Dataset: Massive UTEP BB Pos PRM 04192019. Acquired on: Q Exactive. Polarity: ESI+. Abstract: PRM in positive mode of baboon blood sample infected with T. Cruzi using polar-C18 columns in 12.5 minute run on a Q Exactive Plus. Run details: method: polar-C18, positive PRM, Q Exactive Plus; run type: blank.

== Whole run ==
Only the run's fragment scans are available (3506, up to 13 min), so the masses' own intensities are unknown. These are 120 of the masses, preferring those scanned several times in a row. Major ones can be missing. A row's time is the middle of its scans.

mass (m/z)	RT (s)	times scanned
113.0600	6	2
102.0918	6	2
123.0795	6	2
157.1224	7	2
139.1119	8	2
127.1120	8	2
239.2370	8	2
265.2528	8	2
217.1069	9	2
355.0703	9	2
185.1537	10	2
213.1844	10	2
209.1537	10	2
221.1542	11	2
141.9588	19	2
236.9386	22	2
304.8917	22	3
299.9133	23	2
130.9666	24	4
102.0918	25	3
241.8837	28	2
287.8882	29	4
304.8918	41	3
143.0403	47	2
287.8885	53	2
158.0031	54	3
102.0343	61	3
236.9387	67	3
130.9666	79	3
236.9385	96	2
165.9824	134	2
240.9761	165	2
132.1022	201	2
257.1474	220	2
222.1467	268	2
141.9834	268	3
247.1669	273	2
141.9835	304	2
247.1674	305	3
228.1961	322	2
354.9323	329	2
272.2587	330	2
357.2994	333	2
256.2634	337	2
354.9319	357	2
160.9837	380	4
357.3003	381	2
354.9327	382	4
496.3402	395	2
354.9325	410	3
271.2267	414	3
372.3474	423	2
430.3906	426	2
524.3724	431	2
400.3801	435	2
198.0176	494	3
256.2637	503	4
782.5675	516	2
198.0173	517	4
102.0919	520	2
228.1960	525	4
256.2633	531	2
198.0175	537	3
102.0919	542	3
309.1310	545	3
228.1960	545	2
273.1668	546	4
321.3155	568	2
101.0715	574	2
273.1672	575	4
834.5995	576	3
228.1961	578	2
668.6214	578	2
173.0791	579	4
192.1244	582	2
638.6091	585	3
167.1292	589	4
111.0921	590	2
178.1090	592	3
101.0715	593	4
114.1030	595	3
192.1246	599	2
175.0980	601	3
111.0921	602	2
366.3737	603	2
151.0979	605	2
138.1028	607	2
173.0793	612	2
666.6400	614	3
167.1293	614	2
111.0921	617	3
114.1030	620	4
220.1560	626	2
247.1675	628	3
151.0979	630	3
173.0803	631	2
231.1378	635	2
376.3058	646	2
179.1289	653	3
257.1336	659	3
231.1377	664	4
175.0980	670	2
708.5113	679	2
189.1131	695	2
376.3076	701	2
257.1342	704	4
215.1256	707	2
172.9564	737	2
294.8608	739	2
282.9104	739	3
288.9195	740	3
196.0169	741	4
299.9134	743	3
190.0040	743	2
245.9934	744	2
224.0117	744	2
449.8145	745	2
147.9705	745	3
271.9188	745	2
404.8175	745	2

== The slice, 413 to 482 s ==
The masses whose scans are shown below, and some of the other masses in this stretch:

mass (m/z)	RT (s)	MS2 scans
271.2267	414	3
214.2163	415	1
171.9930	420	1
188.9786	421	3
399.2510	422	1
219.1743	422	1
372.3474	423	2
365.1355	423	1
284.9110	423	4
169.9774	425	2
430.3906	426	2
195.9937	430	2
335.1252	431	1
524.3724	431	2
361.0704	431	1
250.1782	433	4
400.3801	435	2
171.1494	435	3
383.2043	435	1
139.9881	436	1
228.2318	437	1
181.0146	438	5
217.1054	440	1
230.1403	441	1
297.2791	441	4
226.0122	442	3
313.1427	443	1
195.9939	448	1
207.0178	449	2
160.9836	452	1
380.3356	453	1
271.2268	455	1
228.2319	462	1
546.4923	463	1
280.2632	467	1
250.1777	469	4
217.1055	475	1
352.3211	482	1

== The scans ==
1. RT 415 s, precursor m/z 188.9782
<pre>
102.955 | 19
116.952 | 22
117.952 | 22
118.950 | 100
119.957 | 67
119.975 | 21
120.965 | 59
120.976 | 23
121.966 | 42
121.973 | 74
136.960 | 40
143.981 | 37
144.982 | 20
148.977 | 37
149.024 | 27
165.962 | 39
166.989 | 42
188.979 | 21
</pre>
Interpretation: Reads as inorganic or metal-containing ion.

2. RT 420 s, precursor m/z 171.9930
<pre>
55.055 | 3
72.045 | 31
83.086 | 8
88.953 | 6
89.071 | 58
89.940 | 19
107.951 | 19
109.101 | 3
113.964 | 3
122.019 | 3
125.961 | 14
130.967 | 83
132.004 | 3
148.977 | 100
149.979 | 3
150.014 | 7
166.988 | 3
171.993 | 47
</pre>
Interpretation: Reads as inorganic or metal-containing ion.

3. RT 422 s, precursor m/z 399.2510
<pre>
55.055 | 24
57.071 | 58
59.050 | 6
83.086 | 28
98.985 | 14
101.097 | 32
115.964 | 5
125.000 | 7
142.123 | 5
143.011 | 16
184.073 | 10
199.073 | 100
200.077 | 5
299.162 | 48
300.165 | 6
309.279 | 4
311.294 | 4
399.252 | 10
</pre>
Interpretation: Tri(butoxyethyl)phosphate, CCCCOCCOP(=O)(OCCOCCCC)OCCOCCCC; C18H39O7P, [M+H]+. No standard was run. Class: Organic phosphoric acids and derivatives.
Structure candidates for C18H39O7P [M+H]+, most likely first: Tri(butoxyethyl)phosphate, CCCCOCCOP(=O)(OCCOCCCC)OCCOCCCC: 0.95 | none of these: 0.05
Peak formulas, by exact mass: 399.252 C18H40O7P+ (precursor) | 299.162 C12H28O6P+ from *OP(=O)(OCCOCCCC)OCCOCCCC | 199.073 C6H16O5P+ | 143.011 C2H8O5P+ | 125.000 C2H6O4P+ | 101.097 C6H13O+ from *CCOCCCC | 98.985 H4O4P+ | 83.086 C6H11+ | 59.050 C3H7O+ | 57.071 C4H9+ from *CCCC | 55.055 C4H7+

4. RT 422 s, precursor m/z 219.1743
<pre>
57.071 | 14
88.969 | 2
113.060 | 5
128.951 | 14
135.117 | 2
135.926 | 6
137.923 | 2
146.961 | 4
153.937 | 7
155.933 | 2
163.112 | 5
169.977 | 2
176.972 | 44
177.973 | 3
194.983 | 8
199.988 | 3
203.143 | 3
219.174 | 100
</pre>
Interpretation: Best ion formula, uncertain: C15H23O+.

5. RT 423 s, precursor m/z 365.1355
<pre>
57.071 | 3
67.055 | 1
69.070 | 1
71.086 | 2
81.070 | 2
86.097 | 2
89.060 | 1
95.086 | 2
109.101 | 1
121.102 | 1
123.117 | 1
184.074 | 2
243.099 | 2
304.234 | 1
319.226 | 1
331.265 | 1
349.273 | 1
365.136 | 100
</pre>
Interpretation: Low-mass fragments fit 123.117 C9H15+, 121.102 C9H13+, 109.101 C8H13+, 95.086 C7H11+, 89.060 C4H9O2+, 86.097 C5H12N+, 81.070 C6H9+, 71.086 C5H11+, 69.070 C5H9+, 67.055 C5H7+, 57.071 C4H9+. Formula candidates: C17H21N2O7+, score 0.09. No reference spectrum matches.

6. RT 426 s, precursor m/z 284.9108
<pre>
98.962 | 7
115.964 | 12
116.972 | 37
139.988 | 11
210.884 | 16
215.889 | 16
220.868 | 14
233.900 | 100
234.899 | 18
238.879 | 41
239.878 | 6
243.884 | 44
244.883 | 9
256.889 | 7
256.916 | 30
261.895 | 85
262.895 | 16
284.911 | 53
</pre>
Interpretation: Reads as inorganic or metal-containing ion.

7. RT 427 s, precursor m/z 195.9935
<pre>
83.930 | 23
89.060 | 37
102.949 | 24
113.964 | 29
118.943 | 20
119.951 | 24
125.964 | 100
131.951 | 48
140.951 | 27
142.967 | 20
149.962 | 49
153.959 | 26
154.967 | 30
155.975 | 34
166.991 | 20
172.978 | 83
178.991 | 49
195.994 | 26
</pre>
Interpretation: Reads as inorganic or metal-containing ion.

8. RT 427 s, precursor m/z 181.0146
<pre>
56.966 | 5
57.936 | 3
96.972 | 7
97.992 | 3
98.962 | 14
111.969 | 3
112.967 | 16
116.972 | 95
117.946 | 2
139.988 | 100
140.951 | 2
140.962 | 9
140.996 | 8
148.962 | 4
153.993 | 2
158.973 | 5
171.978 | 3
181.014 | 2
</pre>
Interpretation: Reads as inorganic or metal-containing ion.

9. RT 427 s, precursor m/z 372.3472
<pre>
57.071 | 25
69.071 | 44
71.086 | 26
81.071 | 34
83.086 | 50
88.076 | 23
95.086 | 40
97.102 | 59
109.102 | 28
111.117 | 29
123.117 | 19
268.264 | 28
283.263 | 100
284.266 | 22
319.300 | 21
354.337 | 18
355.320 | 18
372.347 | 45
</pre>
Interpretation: Composition C22H46NO3+; not identified further.
Peak formulas, by exact mass: 372.347 C22H46NO3+ (precursor) | 354.337 C22H44NO2+ (loss of H2O) | 319.300 C22H39O+ (loss of 2 H2O + NH3) | 283.263 C18H35O2+ (loss of C4H11NO) | 268.264 C17H34NO+ | 123.117 C9H15+ | 111.117 C8H15+ | 109.102 C8H13+ | 97.102 C7H13+ | 95.086 C7H11+ | 83.086 C6H11+ | 81.071 C6H9+ | 71.086 C5H11+ | 69.071 C5H9+ | 57.071 C4H9+

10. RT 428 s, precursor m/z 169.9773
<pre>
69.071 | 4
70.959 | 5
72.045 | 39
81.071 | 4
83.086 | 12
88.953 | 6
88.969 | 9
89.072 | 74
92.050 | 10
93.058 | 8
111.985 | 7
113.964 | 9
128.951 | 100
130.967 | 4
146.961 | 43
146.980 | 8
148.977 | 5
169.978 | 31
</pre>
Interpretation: Reads as inorganic or metal-containing ion.

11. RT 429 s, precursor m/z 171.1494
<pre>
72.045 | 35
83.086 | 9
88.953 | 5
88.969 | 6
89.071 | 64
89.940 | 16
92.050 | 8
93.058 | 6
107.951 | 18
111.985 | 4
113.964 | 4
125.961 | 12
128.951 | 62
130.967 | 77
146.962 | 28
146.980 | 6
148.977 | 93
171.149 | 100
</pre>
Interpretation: Best ion formula, uncertain: C9H19N2O+. This scan alone may not settle the call.

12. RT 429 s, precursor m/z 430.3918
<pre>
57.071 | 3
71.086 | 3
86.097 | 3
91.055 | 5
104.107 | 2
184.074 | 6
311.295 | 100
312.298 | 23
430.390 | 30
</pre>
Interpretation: [M]+ of C25H52NO4; a weak lead is bis(2-hydroxyethyl)-methyl-(2-octadecanoyloxyethyl)azanium, CCCCCCCCCCCCCCCCCC(=O)OCC[N+](C)(CCO)CCO or something close to it.
Peak formulas, by exact mass: 430.390 C25H52NO4+ (precursor) | 311.295 C20H39O2+ | 91.055 C7H7+

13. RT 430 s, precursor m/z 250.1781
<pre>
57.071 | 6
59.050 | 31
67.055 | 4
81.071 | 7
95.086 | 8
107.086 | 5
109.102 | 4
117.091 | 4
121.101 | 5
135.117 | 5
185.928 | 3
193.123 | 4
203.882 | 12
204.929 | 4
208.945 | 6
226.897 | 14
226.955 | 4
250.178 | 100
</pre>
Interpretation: Likely formula C13H25NO2 ([M+Na]+, ion C13H25NNaO2+). This ion alone may not settle the call.
Peak formulas, by exact mass: 250.178 C13H25NNaO2+ (precursor) | 135.117 C10H15+ | 121.101 C9H13+ | 117.091 C6H13O2+ | 109.102 C8H13+ | 107.086 C8H11+ | 95.086 C7H11+ | 81.071 C6H9+ | 67.055 C5H7+ | 59.050 C3H7O+ | 57.071 C4H9+

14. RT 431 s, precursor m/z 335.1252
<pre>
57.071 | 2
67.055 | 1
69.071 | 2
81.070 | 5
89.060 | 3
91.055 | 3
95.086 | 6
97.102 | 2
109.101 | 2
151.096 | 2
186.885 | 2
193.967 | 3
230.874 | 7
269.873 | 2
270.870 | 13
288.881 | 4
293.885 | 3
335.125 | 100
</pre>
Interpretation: Composition C19H20NaO4+; not identified further. This ion alone may not settle the call.

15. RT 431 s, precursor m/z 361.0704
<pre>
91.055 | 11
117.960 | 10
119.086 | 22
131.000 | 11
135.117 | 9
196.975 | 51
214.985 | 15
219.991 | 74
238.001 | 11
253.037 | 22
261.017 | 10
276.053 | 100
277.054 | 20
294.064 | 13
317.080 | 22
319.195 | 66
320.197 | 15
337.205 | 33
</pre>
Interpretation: Low-mass fragments fit 135.117 C10H15+, 119.086 C9H11+, 91.055 C7H7+. Formula: undetermined. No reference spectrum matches.

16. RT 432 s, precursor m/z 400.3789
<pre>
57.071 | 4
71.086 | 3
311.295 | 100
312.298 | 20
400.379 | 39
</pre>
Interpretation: Composition C24H50NO3+; not identified further.
Structure candidates for C24H50NO3 [M]+, most likely first: 2-hydroxyethyl-dimethyl-(2-octadecanoyloxyethyl)azanium, CCCCCCCCCCCCCCCCCC(=O)OCC[N+](C)(C)CCO: 0.42 | none of these: 0.58
Peak formulas, by exact mass: 400.379 C24H50NO3+ (precursor) | 311.295 C20H39O2+ (loss of C4H11NO)

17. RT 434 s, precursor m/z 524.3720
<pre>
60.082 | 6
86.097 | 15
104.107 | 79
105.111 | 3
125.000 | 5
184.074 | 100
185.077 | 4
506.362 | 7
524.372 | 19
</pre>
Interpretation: LPC 18:0, C26H54NO7P, [M+H]+; lysophosphatidylcholine by its class-specific fragments.
Peak formulas, by exact mass: 524.372 C26H55NO7P+ (precursor) | 506.362 C26H53NO6P+ (loss of H2O) | 184.074 C5H15NO4P+ | 125.000 C2H6O4P+ | 104.107 C5H14NO+ | 86.097 C5H12N+ | 60.082 C3H10N+

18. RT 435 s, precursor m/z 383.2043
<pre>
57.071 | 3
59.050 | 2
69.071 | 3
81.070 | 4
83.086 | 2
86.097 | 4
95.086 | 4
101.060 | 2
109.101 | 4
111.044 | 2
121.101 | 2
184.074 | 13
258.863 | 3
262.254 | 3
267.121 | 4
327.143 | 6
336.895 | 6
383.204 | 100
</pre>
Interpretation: Neutral losses: C4H8 to 327.143. Low-mass fragments fit 121.101 C9H13+, 111.044 C6H7O2+, 109.101 C8H13+, 101.060 C5H9O2+, 95.086 C7H11+, 86.097 C5H12N+, 83.086 C6H11+, 81.070 C6H9+, 69.071 C5H9+, 59.050 C3H7O+, 57.071 C4H9+. Formula: undetermined. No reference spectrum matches.

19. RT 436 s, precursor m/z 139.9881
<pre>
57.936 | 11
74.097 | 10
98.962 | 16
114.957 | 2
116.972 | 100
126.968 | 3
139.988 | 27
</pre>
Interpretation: Likely nickel adduct ion: NiC4H6N2+.

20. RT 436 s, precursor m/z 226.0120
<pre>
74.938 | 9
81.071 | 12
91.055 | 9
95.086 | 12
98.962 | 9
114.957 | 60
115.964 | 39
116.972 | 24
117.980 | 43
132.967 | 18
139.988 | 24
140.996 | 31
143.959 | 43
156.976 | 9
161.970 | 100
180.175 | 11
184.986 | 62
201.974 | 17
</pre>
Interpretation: Reads as inorganic or metal-containing ion.

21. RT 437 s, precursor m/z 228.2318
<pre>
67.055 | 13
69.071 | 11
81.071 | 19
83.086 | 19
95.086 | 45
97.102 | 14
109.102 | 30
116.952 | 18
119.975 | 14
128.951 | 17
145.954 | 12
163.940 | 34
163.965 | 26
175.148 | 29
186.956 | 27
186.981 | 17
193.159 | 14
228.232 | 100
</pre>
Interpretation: Best ion formula, uncertain: C14H30NO+.

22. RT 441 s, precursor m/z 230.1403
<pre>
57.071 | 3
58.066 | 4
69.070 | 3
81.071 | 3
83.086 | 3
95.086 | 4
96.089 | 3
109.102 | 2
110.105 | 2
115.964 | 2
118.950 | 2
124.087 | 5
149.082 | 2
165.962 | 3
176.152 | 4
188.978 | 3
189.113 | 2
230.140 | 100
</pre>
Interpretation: Best ion formula, uncertain: C12H16N5+. This spectrum alone may not be enough to confirm it.
Peak formulas, by exact mass: 230.140 C12H16N5+ (precursor) | 189.113 C10H13N4+ (loss of C2H3N) | 149.082 C7H9N4+ (loss of C5H7N) | 124.087 C6H10N3+ | 109.102 C8H13+ | 95.086 C7H11+ | 83.086 C6H11+ | 81.071 C6H9+ | 69.070 C5H9+ | 58.066 C3H8N+ | 57.071 C4H9+

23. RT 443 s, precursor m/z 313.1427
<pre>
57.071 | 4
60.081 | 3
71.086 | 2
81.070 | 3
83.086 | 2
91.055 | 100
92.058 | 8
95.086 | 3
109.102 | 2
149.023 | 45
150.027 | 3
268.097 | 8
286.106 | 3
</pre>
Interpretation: [M+H]+ of C19H20O4; probably Benzyl butyl phthalate, CCCCOC(=O)c1ccccc1C(=O)OCc1ccccc1 or a near isomer. Class: Benzene and substituted derivatives.
Peak formulas, by exact mass: 149.023 C8H5O3+ | 91.055 C7H7+

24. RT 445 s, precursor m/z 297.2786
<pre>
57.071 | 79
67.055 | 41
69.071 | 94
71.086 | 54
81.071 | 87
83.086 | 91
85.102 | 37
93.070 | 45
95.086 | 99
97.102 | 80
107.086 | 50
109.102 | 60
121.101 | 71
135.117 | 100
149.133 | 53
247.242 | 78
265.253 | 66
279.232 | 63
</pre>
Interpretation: Tentatively the lipid FA 18:1 methyl ester (C19H36O2, [M+H]+).
Peak formulas, by exact mass: 265.253 C18H33O+ (loss of CH4O) | 247.242 C18H31+ | 149.133 C11H17+ | 135.117 C10H15+ | 121.101 C9H13+ | 109.102 C8H13+ | 107.086 C8H11+ | 97.102 C7H13+ | 95.086 C7H11+ | 93.070 C7H9+ | 85.102 C6H13+ | 83.086 C6H11+ | 81.071 C6H9+ | 71.086 C5H11+ | 69.071 C5H9+ | 67.055 C5H7+ | 57.071 C4H9+

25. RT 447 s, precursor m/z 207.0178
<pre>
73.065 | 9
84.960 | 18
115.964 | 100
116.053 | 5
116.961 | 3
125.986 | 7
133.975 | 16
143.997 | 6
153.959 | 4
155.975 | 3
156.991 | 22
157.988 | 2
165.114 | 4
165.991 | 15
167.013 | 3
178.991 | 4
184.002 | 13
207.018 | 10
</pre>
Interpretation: Reads as inorganic or metal-containing ion. This scan alone may not settle the call.

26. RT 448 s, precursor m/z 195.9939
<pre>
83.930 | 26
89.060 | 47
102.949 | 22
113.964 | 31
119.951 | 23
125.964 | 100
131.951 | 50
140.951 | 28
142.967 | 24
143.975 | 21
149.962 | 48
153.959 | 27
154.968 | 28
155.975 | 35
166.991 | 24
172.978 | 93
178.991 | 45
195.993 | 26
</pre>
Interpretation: Reads as inorganic or metal-containing ion.

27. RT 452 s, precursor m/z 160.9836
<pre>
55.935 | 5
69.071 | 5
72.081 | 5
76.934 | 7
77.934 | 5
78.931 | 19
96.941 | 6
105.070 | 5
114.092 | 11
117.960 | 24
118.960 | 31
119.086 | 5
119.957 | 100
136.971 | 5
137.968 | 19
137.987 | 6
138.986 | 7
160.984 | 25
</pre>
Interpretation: Reads as inorganic or metal-containing ion.

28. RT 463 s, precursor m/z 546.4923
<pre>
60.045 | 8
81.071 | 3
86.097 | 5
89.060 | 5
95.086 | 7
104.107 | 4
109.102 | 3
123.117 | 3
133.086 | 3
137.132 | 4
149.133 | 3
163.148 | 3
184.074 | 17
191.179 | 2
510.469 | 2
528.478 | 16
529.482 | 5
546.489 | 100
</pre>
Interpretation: Low-mass fragments fit 163.148 C12H19+, 149.133 C11H17+, 137.132 C10H17+, 123.117 C9H15+, 109.102 C8H13+, 104.107 C5H14NO+, 95.086 C7H11+, 89.060 C4H9O2+, 86.097 C5H12N+, 81.071 C6H9+, 60.045 C2H6NO+. Formula: undetermined. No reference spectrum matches.

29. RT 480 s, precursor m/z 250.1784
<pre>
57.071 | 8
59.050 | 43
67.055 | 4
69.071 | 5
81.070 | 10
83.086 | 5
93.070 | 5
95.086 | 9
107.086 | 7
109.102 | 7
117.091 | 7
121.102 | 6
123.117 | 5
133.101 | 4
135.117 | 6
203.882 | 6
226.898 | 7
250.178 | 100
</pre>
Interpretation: Best ion formula, uncertain: C13H25NNaO2+. This ion alone may not settle the call.
Peak formulas, by exact mass: 250.178 C13H25NNaO2+ (precursor) | 135.117 C10H15+ | 133.101 C10H13+ | 123.117 C9H15+ | 121.102 C9H13+ | 117.091 C6H13O2+ | 109.102 C8H13+ | 107.086 C8H11+ | 95.086 C7H11+ | 93.070 C7H9+ | 83.086 C6H11+ | 81.070 C6H9+ | 69.071 C5H9+ | 67.055 C5H7+ | 59.050 C3H7O+ | 57.071 C4H9+

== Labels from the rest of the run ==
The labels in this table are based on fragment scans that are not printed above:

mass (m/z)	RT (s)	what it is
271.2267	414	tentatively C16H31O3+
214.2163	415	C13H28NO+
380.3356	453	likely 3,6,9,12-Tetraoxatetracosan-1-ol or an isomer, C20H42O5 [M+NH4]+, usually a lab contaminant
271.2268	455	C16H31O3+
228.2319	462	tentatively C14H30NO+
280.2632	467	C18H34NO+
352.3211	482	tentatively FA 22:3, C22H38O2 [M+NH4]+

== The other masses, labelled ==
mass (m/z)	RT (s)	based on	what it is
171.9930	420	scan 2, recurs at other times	probably an inorganic or metal-containing ion (perhaps background, or a peak's tail)
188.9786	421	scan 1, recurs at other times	probably an inorganic or metal-containing ion (perhaps background, or a peak's tail)
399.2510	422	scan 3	Tri(butoxyethyl)phosphate, C18H39O7P [M+H]+, usually a lab contaminant
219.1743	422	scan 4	tentatively C15H23O+
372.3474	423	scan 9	C22H46NO3+
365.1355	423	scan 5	no label
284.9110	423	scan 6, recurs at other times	probably an inorganic or metal-containing ion (perhaps background, or a peak's tail)
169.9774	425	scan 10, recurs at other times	probably an inorganic or metal-containing ion (perhaps background, or a peak's tail)
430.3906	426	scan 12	tentatively bis(2-hydroxyethyl)-methyl-(2-octadecanoyloxyethyl)azanium or an isomer, C25H52NO4 [M]+, usually a lab contaminant
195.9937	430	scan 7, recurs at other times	probably an inorganic or metal-containing ion (perhaps background, or a peak's tail)
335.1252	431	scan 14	probably C19H20NaO4+
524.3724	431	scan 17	LPC 18:0, C26H54NO7P [M+H]+
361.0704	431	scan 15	no label
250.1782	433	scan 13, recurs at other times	probably C13H25NO2 [M+Na]+ (perhaps background, or a peak's tail)
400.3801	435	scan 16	C24H50NO3+
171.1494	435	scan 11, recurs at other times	tentatively C9H19N2O+ (perhaps background, or a peak's tail)
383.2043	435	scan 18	no label
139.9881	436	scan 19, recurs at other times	probably a nickel adduct ion (perhaps background, or a peak's tail)
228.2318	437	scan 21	tentatively C14H30NO+
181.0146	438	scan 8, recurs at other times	probably an inorganic or metal-containing ion (perhaps background, or a peak's tail)
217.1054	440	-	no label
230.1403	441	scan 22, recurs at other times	tentatively C12H16N5+ (perhaps background, or a peak's tail)
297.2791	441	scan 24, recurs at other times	tentatively FA 18:1 methyl ester, C19H36O2 [M+H]+ (perhaps background, or a peak's tail)
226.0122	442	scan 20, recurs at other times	probably an inorganic or metal-containing ion (perhaps background, or a peak's tail)
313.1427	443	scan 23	likely Benzyl butyl phthalate or an isomer, C19H20O4 [M+H]+, usually a lab contaminant
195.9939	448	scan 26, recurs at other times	probably an inorganic or metal-containing ion (perhaps background, or a peak's tail)
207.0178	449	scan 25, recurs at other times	probably an inorganic or metal-containing ion (perhaps background, or a peak's tail)
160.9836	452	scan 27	probably an inorganic or metal-containing ion
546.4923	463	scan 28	no label
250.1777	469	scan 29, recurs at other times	tentatively C13H25NNaO2+ (perhaps background, or a peak's tail)
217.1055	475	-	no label